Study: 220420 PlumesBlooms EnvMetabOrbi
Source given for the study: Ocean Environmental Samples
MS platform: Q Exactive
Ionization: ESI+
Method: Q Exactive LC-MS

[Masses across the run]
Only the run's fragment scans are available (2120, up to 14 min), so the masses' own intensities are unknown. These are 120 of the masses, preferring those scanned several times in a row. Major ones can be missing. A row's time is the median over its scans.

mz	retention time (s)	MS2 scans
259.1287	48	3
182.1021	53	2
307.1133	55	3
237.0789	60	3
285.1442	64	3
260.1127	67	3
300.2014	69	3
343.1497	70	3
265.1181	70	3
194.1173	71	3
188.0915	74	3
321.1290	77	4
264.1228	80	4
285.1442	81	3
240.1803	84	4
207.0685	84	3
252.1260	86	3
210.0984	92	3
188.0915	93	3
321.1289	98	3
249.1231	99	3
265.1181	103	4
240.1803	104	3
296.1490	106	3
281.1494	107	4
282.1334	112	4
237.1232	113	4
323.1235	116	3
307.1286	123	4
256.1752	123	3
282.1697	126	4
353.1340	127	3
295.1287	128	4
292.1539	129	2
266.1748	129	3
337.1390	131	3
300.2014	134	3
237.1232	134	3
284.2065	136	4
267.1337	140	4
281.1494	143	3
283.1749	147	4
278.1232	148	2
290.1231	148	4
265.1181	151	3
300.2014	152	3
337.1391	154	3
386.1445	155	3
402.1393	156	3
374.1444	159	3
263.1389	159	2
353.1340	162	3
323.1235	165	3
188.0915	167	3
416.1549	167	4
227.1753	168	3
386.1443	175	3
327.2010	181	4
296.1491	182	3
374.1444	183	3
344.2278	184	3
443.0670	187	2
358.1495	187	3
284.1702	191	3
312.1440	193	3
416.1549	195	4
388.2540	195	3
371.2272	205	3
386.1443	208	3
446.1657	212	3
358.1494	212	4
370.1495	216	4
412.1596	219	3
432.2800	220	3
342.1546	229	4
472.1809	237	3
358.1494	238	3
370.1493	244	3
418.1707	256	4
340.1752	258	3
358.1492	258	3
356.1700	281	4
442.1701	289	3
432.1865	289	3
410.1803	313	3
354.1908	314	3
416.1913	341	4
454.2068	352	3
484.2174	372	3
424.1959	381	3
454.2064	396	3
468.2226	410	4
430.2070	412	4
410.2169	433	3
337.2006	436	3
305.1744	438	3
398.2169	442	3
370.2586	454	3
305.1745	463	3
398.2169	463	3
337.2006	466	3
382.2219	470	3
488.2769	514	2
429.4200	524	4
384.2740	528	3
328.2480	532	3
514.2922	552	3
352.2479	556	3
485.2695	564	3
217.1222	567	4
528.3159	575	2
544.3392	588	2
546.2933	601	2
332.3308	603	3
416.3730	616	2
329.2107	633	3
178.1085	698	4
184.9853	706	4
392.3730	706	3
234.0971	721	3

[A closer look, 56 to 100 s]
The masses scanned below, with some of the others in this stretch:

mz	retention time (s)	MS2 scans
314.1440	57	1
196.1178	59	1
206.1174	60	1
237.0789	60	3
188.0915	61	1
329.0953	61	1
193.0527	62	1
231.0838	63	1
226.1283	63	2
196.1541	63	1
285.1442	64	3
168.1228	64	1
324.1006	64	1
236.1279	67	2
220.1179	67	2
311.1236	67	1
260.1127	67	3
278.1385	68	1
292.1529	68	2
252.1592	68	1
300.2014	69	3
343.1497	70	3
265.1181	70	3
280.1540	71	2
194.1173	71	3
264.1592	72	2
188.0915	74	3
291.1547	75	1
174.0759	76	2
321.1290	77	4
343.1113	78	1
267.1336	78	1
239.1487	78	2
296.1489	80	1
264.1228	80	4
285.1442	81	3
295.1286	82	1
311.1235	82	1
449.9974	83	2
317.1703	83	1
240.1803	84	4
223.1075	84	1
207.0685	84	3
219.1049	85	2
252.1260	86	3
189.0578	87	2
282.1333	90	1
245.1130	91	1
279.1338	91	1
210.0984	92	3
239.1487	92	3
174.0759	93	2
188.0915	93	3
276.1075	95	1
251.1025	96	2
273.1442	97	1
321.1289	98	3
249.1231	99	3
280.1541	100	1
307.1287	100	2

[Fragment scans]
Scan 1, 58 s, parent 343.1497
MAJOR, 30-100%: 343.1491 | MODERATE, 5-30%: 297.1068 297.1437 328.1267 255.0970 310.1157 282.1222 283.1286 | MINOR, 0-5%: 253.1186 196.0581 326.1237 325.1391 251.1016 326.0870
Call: C15H23N2O7+; most likely C15H22N2O7 as [M+H]+. No structure assigned. Class: Carboxylic acids and derivatives.
Peaks:
251.1016 C12H15N2O4+ (loss of C3H8O3)
253.1186 C12H17N2O4+ (loss of C3H6O3)
255.0970 C11H15N2O5+ (loss of C4H8O2)
283.1286 C13H19N2O5+ (loss of C2H4O2)
297.1437 C14H21N2O5+ (loss of CH2O2)
310.1157 C14H18N2O6+•
325.1391 C15H21N2O6+ (loss of H2O)
326.1237 C15H20NO7+ (loss of NH3)
328.1267 C14H20N2O7+•
343.1491 precursor

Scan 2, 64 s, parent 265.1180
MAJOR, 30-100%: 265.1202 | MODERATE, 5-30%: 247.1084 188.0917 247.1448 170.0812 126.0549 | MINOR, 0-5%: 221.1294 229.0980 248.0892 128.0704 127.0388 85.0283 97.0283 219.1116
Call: Losses from the precursor: H2O to 247.1084, 2 H2O to 229.0980, CO2 to 221.1294, CH2O2 to 219.1116. Low-mass fragments fit 170.0812 C8H12NO3+, 128.0704 C6H10NO2+, 127.0388 C6H7O3+, 126.0549 C6H8NO2+, 97.0283 C5H5O2+, 85.0283 C4H5O2+.

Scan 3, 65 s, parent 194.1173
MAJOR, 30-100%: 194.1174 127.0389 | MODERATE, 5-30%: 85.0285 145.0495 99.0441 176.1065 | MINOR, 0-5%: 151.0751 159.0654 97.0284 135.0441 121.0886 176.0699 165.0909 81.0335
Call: Losses from the precursor: H2O to 176.1065, C3H9N to 135.0441. Low-mass fragments fit 165.0909 C10H13O2+, 99.0441 C5H7O2+, 97.0284 C5H5O2+, 85.0285 C4H5O2+, 81.0335 C5H5O+.

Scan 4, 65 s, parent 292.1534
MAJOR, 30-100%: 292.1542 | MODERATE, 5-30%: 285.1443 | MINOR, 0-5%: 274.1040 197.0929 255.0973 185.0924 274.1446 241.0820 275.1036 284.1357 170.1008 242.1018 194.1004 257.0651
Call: Ion formula probably C16H22NO4+. This scan alone may not settle the call.

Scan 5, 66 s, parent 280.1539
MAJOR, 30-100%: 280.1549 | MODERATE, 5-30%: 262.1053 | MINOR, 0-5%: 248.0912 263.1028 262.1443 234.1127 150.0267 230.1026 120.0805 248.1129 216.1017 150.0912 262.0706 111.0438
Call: Ion formula probably C15H22NO4+.

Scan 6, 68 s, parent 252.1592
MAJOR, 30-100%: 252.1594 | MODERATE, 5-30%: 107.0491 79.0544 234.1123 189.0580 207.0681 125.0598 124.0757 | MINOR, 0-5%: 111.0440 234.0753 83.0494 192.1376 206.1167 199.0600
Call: Ion formula probably C14H22NO3+.
Peaks:
79.0544 C6H7+ (loss of C8H15NO3)
83.0494 C5H7O+ (loss of C9H15NO2)
107.0491 C7H7O+ (loss of C7H15NO2)
111.0440 C6H7O2+ (loss of C8H15NO)
124.0757 C7H10NO+ (loss of C7H12O2)
125.0598 C7H9O2+ (loss of C7H13NO)
192.1376 C12H18NO+ (loss of C2H4O2)
206.1167 C12H16NO2+ (loss of C2H6O)
252.1594 precursor

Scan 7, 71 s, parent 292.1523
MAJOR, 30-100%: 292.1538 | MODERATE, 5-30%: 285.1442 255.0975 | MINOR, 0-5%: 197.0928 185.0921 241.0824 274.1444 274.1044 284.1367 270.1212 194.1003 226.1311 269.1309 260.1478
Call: No confident match or formula.

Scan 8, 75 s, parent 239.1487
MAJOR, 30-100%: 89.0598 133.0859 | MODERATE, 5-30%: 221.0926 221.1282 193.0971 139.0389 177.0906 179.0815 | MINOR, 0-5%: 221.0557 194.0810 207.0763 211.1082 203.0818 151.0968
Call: Tentative formulas, best first: C10H23O6+, score 0.41. Low-mass fragments fit 133.0859 C6H13O3+, 89.0598 C4H9O2+. Often a marker: 133.0859 (polyethylene glycol unit), 89.0598 (polyethylene glycol unit); isomers are possible.

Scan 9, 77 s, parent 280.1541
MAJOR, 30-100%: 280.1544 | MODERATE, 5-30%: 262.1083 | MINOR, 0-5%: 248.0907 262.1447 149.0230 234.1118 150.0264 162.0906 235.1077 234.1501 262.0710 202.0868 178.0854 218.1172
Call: Ion formula probably C15H22NO4+.
Peaks:
149.0230 C8H5O3+ (loss of C7H17NO)
162.0906 C10H12NO+ (loss of C5H10O3)
178.0854 C10H12NO2+ (loss of C5H10O2)
202.0868 C12H12NO2+
218.1172 C13H16NO2+ (loss of C2H6O2)
234.1118 C13H16NO3+ (loss of C2H6O)
280.1544 precursor

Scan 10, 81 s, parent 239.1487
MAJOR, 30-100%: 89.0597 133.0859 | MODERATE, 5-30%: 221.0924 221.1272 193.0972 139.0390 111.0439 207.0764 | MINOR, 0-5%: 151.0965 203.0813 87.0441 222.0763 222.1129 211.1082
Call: Tentative formulas, best first: C10H23O6+, score 0.40. Low-mass fragments fit 133.0859 C6H13O3+, 89.0597 C4H9O2+. Often a marker: 133.0859 (polyethylene glycol unit), 89.0597 (polyethylene glycol unit); isomers are possible.

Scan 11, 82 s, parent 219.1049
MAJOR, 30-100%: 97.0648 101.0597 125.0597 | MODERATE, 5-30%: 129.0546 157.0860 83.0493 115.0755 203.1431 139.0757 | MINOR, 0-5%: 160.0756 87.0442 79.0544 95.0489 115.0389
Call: Tentative formulas, best first: C10H19O3S+, score 0.70. Assuming C10H19O3S+: assigned ions: 157.0860 C8H13O3+, 139.0757 C8H11O2+, 129.0546 C6H9O3+, 125.0597 C7H9O2+, 115.0755 C6H11O2+, 101.0597 C5H9O2+, 97.0648 C6H9O+, 87.0442 C4H7O2+, 83.0493 C5H7O+.

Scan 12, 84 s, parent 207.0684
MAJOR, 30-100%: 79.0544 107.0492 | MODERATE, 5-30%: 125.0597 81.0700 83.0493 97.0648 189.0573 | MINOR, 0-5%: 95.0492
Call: C8H15O4S+; most likely C8H14O4S as [M+H]+. No structure assigned.
Ranked candidates for C8H14O4S [M+H]+:
0.06 C[S+]([O-])CCC(O)CC=CC(=O)O (in silico)
0.05 C[S+]([O-])CCC1CC(O)CC(=O)O1 (in silico)
0.89 none of these
Peaks:
79.0544 C6H7+
81.0700 C6H9+ (loss of C2H6O4S)
83.0493 C5H7O+ (loss of C3H8O3S)
97.0648 C6H9O+ (loss of C2H6O3S)
107.0492 C7H7O+
125.0597 C7H9O2+
189.0573 C8H13O3S+ (loss of H2O)

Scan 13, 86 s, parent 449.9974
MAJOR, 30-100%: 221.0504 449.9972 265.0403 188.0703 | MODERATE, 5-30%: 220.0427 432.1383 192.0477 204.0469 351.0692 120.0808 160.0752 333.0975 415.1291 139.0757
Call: Low-mass fragments fit 160.0752 C10H10NO+, 139.0757 C8H11O2+, 120.0808 C8H10N+.

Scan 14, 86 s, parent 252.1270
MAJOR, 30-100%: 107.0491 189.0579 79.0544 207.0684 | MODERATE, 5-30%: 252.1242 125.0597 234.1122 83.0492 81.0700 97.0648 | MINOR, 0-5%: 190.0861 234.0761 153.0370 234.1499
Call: Losses from the precursor: C2H7N to 207.0684. Low-mass fragments fit 81.0700 C6H9+, 79.0544 C6H7+.

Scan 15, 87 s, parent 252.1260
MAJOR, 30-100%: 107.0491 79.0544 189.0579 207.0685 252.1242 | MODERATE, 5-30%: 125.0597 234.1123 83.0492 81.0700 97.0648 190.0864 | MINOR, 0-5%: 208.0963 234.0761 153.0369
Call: C10H22NO4S+ fits the precursor's mass; [M+H]+ of C10H21NO4S. Structure not assigned.
Peaks:
79.0544 C6H7+
81.0700 C6H9+
83.0492 C5H7O+
97.0648 C6H9O+
107.0491 C7H7O+
125.0597 C7H9O2+
189.0579 C8H13O3S+
207.0685 C8H15O4S+ (loss of C2H7N)
252.1242 precursor

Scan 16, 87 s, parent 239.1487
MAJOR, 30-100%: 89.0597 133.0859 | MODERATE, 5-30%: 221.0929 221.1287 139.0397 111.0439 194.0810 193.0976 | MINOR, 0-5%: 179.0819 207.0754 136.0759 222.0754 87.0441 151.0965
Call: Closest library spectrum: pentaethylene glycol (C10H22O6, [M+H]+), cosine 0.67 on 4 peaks; too weak to name it. Tentative formulas, best first: C10H23O6+, score 0.37. Low-mass fragments fit 133.0859 C6H13O3+, 89.0597 C4H9O2+. Often a marker: 133.0859 (polyethylene glycol unit), 89.0597 (polyethylene glycol unit); isomers are possible.

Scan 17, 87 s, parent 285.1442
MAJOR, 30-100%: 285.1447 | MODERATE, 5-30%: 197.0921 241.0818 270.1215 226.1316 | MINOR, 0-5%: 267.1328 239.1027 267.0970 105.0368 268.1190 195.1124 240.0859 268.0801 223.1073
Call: Composition C13H21N2O5+; not identified further. Class: Carboxylic acids and derivatives.
Peaks:
195.1124 C10H15N2O2+ (loss of C3H6O3)
197.0921 C9H13N2O3+ (loss of C4H8O2)
223.1073 C11H15N2O3+ (loss of C2H6O2)
226.1316 C11H18N2O3+•
239.1027 C11H15N2O4+ (loss of C2H6O)
240.0859 C11H14NO5+ (loss of C2H7N)
241.0818 C10H13N2O5+ (loss of C3H8)
270.1215 C12H18N2O5+•
285.1447 precursor

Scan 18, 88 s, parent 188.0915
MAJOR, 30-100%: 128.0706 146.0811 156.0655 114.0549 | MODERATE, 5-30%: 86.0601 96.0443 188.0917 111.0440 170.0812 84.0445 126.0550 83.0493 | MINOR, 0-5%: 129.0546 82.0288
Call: Composition C8H14NO4+; not identified further. Class: Organooxygen compounds.
Peaks:
82.0288 C4H4NO+ (loss of C4H10O3)
83.0493 C5H7O+ (loss of C3H7NO3)
84.0445 C4H6NO+ (loss of C4H8O3)
86.0601 C4H8NO+ (loss of C4H6O3)
96.0443 C5H6NO+ (loss of C3H8O3)
111.0440 C6H7O2+ (loss of C2H7NO2)
114.0549 C5H8NO2+ (loss of C3H6O2)
126.0550 C6H8NO2+ (loss of C2H6O2)
128.0706 C6H10NO2+ (loss of C2H4O2)
129.0546 C6H9O3+ (loss of C2H5NO)
146.0811 C6H12NO3+ (loss of C2H2O)
156.0655 C7H10NO3+ (loss of CH4O)
170.0812 C8H12NO3+ (loss of H2O)
188.0917 precursor

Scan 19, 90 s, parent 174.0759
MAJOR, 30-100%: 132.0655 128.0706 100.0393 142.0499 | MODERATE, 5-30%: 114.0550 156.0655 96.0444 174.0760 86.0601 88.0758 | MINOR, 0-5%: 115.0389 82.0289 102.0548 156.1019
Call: Composition C7H12NO4+; not identified further. Class: Carboxylic acids and derivatives.
Peaks:
86.0601 C4H8NO+ (loss of C3H4O3)
88.0758 C4H10NO+ (loss of C3H2O3)
96.0444 C5H6NO+ (loss of C2H6O3)
100.0393 C4H6NO2+ (loss of C3H6O2)
114.0550 C5H8NO2+ (loss of C2H4O2)
128.0706 C6H10NO2+ (loss of CH2O2)
132.0655 C5H10NO3+ (loss of C2H2O)
142.0499 C6H8NO3+ (loss of CH4O)
156.0655 C7H10NO3+ (loss of H2O)
174.0760 precursor

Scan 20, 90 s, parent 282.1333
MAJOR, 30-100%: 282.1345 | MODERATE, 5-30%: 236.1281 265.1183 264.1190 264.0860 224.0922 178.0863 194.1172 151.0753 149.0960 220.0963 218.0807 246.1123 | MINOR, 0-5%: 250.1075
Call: C14H20NO5+; most likely C14H19NO5 as [M+H]+. No structure assigned.
Ranked candidates for C14H19NO5 [M+H]+:
0.15 CC(=O)CC(C)NC(Cc1ccc(O)c(O)c1)C(=O)O
0.85 none of these
Peaks:
149.0960 C10H13O+ (loss of C4H7NO4)
151.0753 C9H11O2+ (loss of C5H9NO3)
178.0863 C10H12NO2+ (loss of C4H8O3)
194.1172 C11H16NO2+ (loss of C3H4O3)
218.0807 C12H12NO3+
220.0963 C12H14NO3+ (loss of C2H6O2)
224.0922 C11H14NO4+ (loss of C3H6O)
236.1281 C13H18NO3+ (loss of CH2O2)
246.1123 C14H16NO3+ (loss of 2 H2O)
250.1075 C13H16NO4+ (loss of CH4O)
282.1345 precursor

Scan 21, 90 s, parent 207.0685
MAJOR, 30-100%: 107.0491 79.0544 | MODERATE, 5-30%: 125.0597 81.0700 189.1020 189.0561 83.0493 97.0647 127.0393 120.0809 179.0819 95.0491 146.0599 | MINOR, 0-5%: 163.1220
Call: Ion formula probably C8H15O4S+.
Peaks:
79.0544 C6H7+
81.0700 C6H9+ (loss of C2H6O4S)
83.0493 C5H7O+ (loss of C3H8O3S)
95.0491 C6H7O+
97.0647 C6H9O+ (loss of C2H6O3S)
107.0491 C7H7O+
125.0597 C7H9O2+
127.0393 C6H7O3+

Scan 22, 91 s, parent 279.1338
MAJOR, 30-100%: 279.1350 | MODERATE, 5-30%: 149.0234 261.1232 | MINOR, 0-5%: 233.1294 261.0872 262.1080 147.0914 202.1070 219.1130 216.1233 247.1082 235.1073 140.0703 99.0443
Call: Composition C14H19N2O4+; not identified further.
Peaks:
99.0443 C5H7O2+ (loss of C9H12N2O2)
140.0703 C7H10NO2+ (loss of C7H9NO2)
147.0914 C9H11N2+ (loss of C5H8O4)
149.0234 C8H5O3+ (loss of C6H14N2O)
202.1070 C9H16NO4+ (loss of C5H3N)
219.1130 C12H15N2O2+ (loss of C2H4O2)
233.1294 C13H17N2O2+ (loss of CH2O2)
235.1073 C12H15N2O3+ (loss of C2H4O)
247.1082 C13H15N2O3+ (loss of CH4O)
261.1232 C14H17N2O3+ (loss of H2O)
262.1080 C14H16NO4+ (loss of NH3)
279.1350 precursor

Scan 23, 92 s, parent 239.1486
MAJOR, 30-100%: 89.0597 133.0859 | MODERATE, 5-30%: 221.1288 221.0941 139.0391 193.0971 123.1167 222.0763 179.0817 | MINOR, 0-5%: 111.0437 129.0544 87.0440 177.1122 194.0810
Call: Tentative formulas, best first: C10H23O6+, score 0.61. Top candidate: [M+H]+ of C10H22O6. Assuming C10H23O6+: fragment formulas: 177.1122 C8H17O4+, 133.0859 C6H13O3+, 129.0544 C6H9O3+, 123.1167 C9H15+, 111.0437 C6H7O2+, 89.0597 C4H9O2+, 87.0440 C4H7O2+.

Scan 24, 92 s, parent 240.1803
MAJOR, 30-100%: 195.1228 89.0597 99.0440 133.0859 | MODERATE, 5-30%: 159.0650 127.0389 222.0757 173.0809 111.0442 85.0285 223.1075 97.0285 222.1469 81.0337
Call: C10H26NO5+; most likely C10H22O5 as [M+NH4]+. No structure assigned.
Peaks:
81.0337 C5H5O+
85.0285 C4H5O2+
89.0597 C4H9O2+
97.0285 C5H5O2+
99.0440 C5H7O2+
111.0442 C6H7O2+
195.1228 C8H19O5+ (loss of C2H7N)

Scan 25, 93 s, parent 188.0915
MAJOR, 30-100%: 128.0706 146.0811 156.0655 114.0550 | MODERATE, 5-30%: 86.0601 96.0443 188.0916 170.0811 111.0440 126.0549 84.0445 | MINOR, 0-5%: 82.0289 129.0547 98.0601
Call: Composition C8H14NO4+; not identified further. Class: Organooxygen compounds.
Peaks:
82.0289 C4H4NO+ (loss of C4H10O3)
84.0445 C4H6NO+ (loss of C4H8O3)
86.0601 C4H8NO+ (loss of C4H6O3)
96.0443 C5H6NO+ (loss of C3H8O3)
98.0601 C5H8NO+ (loss of C3H6O3)
111.0440 C6H7O2+ (loss of C2H7NO2)
114.0550 C5H8NO2+ (loss of C3H6O2)
126.0549 C6H8NO2+ (loss of C2H6O2)
128.0706 C6H10NO2+ (loss of C2H4O2)
129.0547 C6H9O3+ (loss of C2H5NO)
146.0811 C6H12NO3+ (loss of C2H2O)
156.0655 C7H10NO3+ (loss of CH4O)
170.0811 C8H12NO3+ (loss of H2O)
188.0916 precursor

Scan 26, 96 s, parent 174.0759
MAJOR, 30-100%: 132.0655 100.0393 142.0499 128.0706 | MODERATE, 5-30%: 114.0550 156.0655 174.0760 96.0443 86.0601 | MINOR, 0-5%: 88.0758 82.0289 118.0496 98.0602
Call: C7H12NO4+; most likely C7H11NO4 as [M+H]+. No structure assigned.
Peaks:
86.0601 C4H8NO+ (loss of C3H4O3)
88.0758 C4H10NO+ (loss of C3H2O3)
96.0443 C5H6NO+ (loss of C2H6O3)
100.0393 C4H6NO2+ (loss of C3H6O2)
114.0550 C5H8NO2+ (loss of C2H4O2)
128.0706 C6H10NO2+ (loss of CH2O2)
132.0655 C5H10NO3+ (loss of C2H2O)
142.0499 C6H8NO3+ (loss of CH4O)
156.0655 C7H10NO3+ (loss of H2O)
174.0760 precursor

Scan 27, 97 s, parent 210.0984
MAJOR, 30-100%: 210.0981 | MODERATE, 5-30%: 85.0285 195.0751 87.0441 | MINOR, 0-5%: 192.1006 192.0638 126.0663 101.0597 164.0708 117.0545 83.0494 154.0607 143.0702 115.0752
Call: C8H12N5O2+; most likely C8H11N5O2 as [M+H]+. No structure assigned.
Peaks:
83.0494 C5H7O+ (loss of C3H5N5O)
85.0285 C4H5O2+ (loss of C4H7N5)
87.0441 C4H7O2+ (loss of C4H5N5)
101.0597 C5H9O2+ (loss of C3H3N5)
126.0663 C5H8N3O+ (loss of C3H4N2O)
154.0607 C6H8N3O2+ (loss of C2H4N2)
192.0638 C8H8N4O2+•
195.0751 C7H9N5O2+•
210.0981 precursor

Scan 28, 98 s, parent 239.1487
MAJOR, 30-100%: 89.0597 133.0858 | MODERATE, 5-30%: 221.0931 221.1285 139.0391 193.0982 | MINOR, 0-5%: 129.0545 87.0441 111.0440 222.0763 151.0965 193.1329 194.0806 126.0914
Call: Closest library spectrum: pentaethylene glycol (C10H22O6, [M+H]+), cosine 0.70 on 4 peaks; too weak to name it. Tentative formulas, best first: C10H23O6+, score 0.41. Low-mass fragments fit 133.0858 C6H13O3+, 89.0597 C4H9O2+. Often a marker: 133.0858 (polyethylene glycol unit), 89.0597 (polyethylene glycol unit); isomers are possible.

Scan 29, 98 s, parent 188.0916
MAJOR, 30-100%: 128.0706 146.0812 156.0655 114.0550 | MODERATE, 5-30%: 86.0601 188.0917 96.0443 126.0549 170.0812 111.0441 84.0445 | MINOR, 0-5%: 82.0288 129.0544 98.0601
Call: Composition C8H14NO4+; not identified further. Class: Organooxygen compounds.
Peaks:
82.0288 C4H4NO+ (loss of C4H10O3)
84.0445 C4H6NO+ (loss of C4H8O3)
86.0601 C4H8NO+ (loss of C4H6O3)
96.0443 C5H6NO+ (loss of C3H8O3)
111.0441 C6H7O2+ (loss of C2H7NO2)
114.0550 C5H8NO2+ (loss of C3H6O2)
126.0549 C6H8NO2+ (loss of C2H6O2)
128.0706 C6H10NO2+ (loss of C2H4O2)
146.0812 C6H12NO3+ (loss of C2H2O)
156.0655 C7H10NO3+ (loss of CH4O)
170.0812 C8H12NO3+ (loss of H2O)
188.0917 precursor

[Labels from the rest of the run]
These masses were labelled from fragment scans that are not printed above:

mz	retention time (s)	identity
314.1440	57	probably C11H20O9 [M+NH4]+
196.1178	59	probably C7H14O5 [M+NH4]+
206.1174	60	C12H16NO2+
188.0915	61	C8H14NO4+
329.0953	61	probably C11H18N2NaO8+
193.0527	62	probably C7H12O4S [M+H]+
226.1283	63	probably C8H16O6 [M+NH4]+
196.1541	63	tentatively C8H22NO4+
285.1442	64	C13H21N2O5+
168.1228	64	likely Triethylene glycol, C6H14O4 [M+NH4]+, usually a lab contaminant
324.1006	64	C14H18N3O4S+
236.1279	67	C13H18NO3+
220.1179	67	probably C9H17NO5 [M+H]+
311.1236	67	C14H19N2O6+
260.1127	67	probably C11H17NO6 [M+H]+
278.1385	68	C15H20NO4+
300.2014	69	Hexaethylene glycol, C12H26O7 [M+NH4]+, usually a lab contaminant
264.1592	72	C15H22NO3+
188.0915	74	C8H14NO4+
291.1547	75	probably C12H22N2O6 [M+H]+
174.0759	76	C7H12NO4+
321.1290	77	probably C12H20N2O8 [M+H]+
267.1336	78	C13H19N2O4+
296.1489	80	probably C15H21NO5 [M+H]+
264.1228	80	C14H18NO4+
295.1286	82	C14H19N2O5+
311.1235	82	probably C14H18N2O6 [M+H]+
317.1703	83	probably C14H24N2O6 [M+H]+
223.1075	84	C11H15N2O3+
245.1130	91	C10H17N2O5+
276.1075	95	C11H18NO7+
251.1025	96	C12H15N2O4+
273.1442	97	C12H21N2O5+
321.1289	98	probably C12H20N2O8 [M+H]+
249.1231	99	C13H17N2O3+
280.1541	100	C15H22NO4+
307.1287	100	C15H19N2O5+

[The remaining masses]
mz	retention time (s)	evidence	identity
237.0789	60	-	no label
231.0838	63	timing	probably [M+Na]+ of the molecule that gives 226.1283 (C8H16O6)
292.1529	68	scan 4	tentatively C16H22NO4+
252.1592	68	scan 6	tentatively C14H22NO3+
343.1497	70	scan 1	probably C15H22N2O7 [M+H]+
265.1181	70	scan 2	no label
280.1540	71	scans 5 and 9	tentatively C15H22NO4+
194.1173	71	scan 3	no label
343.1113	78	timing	probably [M+Na]+ of the molecule that gives 321.1290 (C12H20N2O8)
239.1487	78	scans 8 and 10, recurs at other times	no label (perhaps background, or a peak's tail)
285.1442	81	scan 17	C13H21N2O5+
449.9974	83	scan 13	no label
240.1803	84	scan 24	probably C10H22O5 [M+NH4]+
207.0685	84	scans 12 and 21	probably C8H14O4S [M+H]+
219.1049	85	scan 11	no label
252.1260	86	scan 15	probably C10H21NO4S [M+H]+
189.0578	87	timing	probably [M+H-H2O]+ of the molecule that gives 207.0685 (C8H14O4S)
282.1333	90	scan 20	probably C14H19NO5 [M+H]+
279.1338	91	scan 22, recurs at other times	C14H19N2O4+ (perhaps background, or a peak's tail)
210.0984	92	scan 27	probably C8H11N5O2 [M+H]+
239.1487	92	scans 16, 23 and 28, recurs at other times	no label (perhaps background, or a peak's tail)
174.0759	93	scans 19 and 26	probably C7H11NO4 [M+H]+
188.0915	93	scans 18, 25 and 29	C8H14NO4+

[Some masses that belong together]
- At 63 s, 2 masses probably come from one molecule, C8H16O6: 226.1283 [M+NH4]+ and 231.0838 [M+Na]+.
- At 77 s, 2 masses probably come from one molecule, C12H20N2O8: 321.1290 [M+H]+ and 343.1113 [M+Na]+.
- At 84 s, 2 masses probably come from one molecule, C8H14O4S: 207.0685 [M+H]+ and 189.0578 [M+H-H2O]+.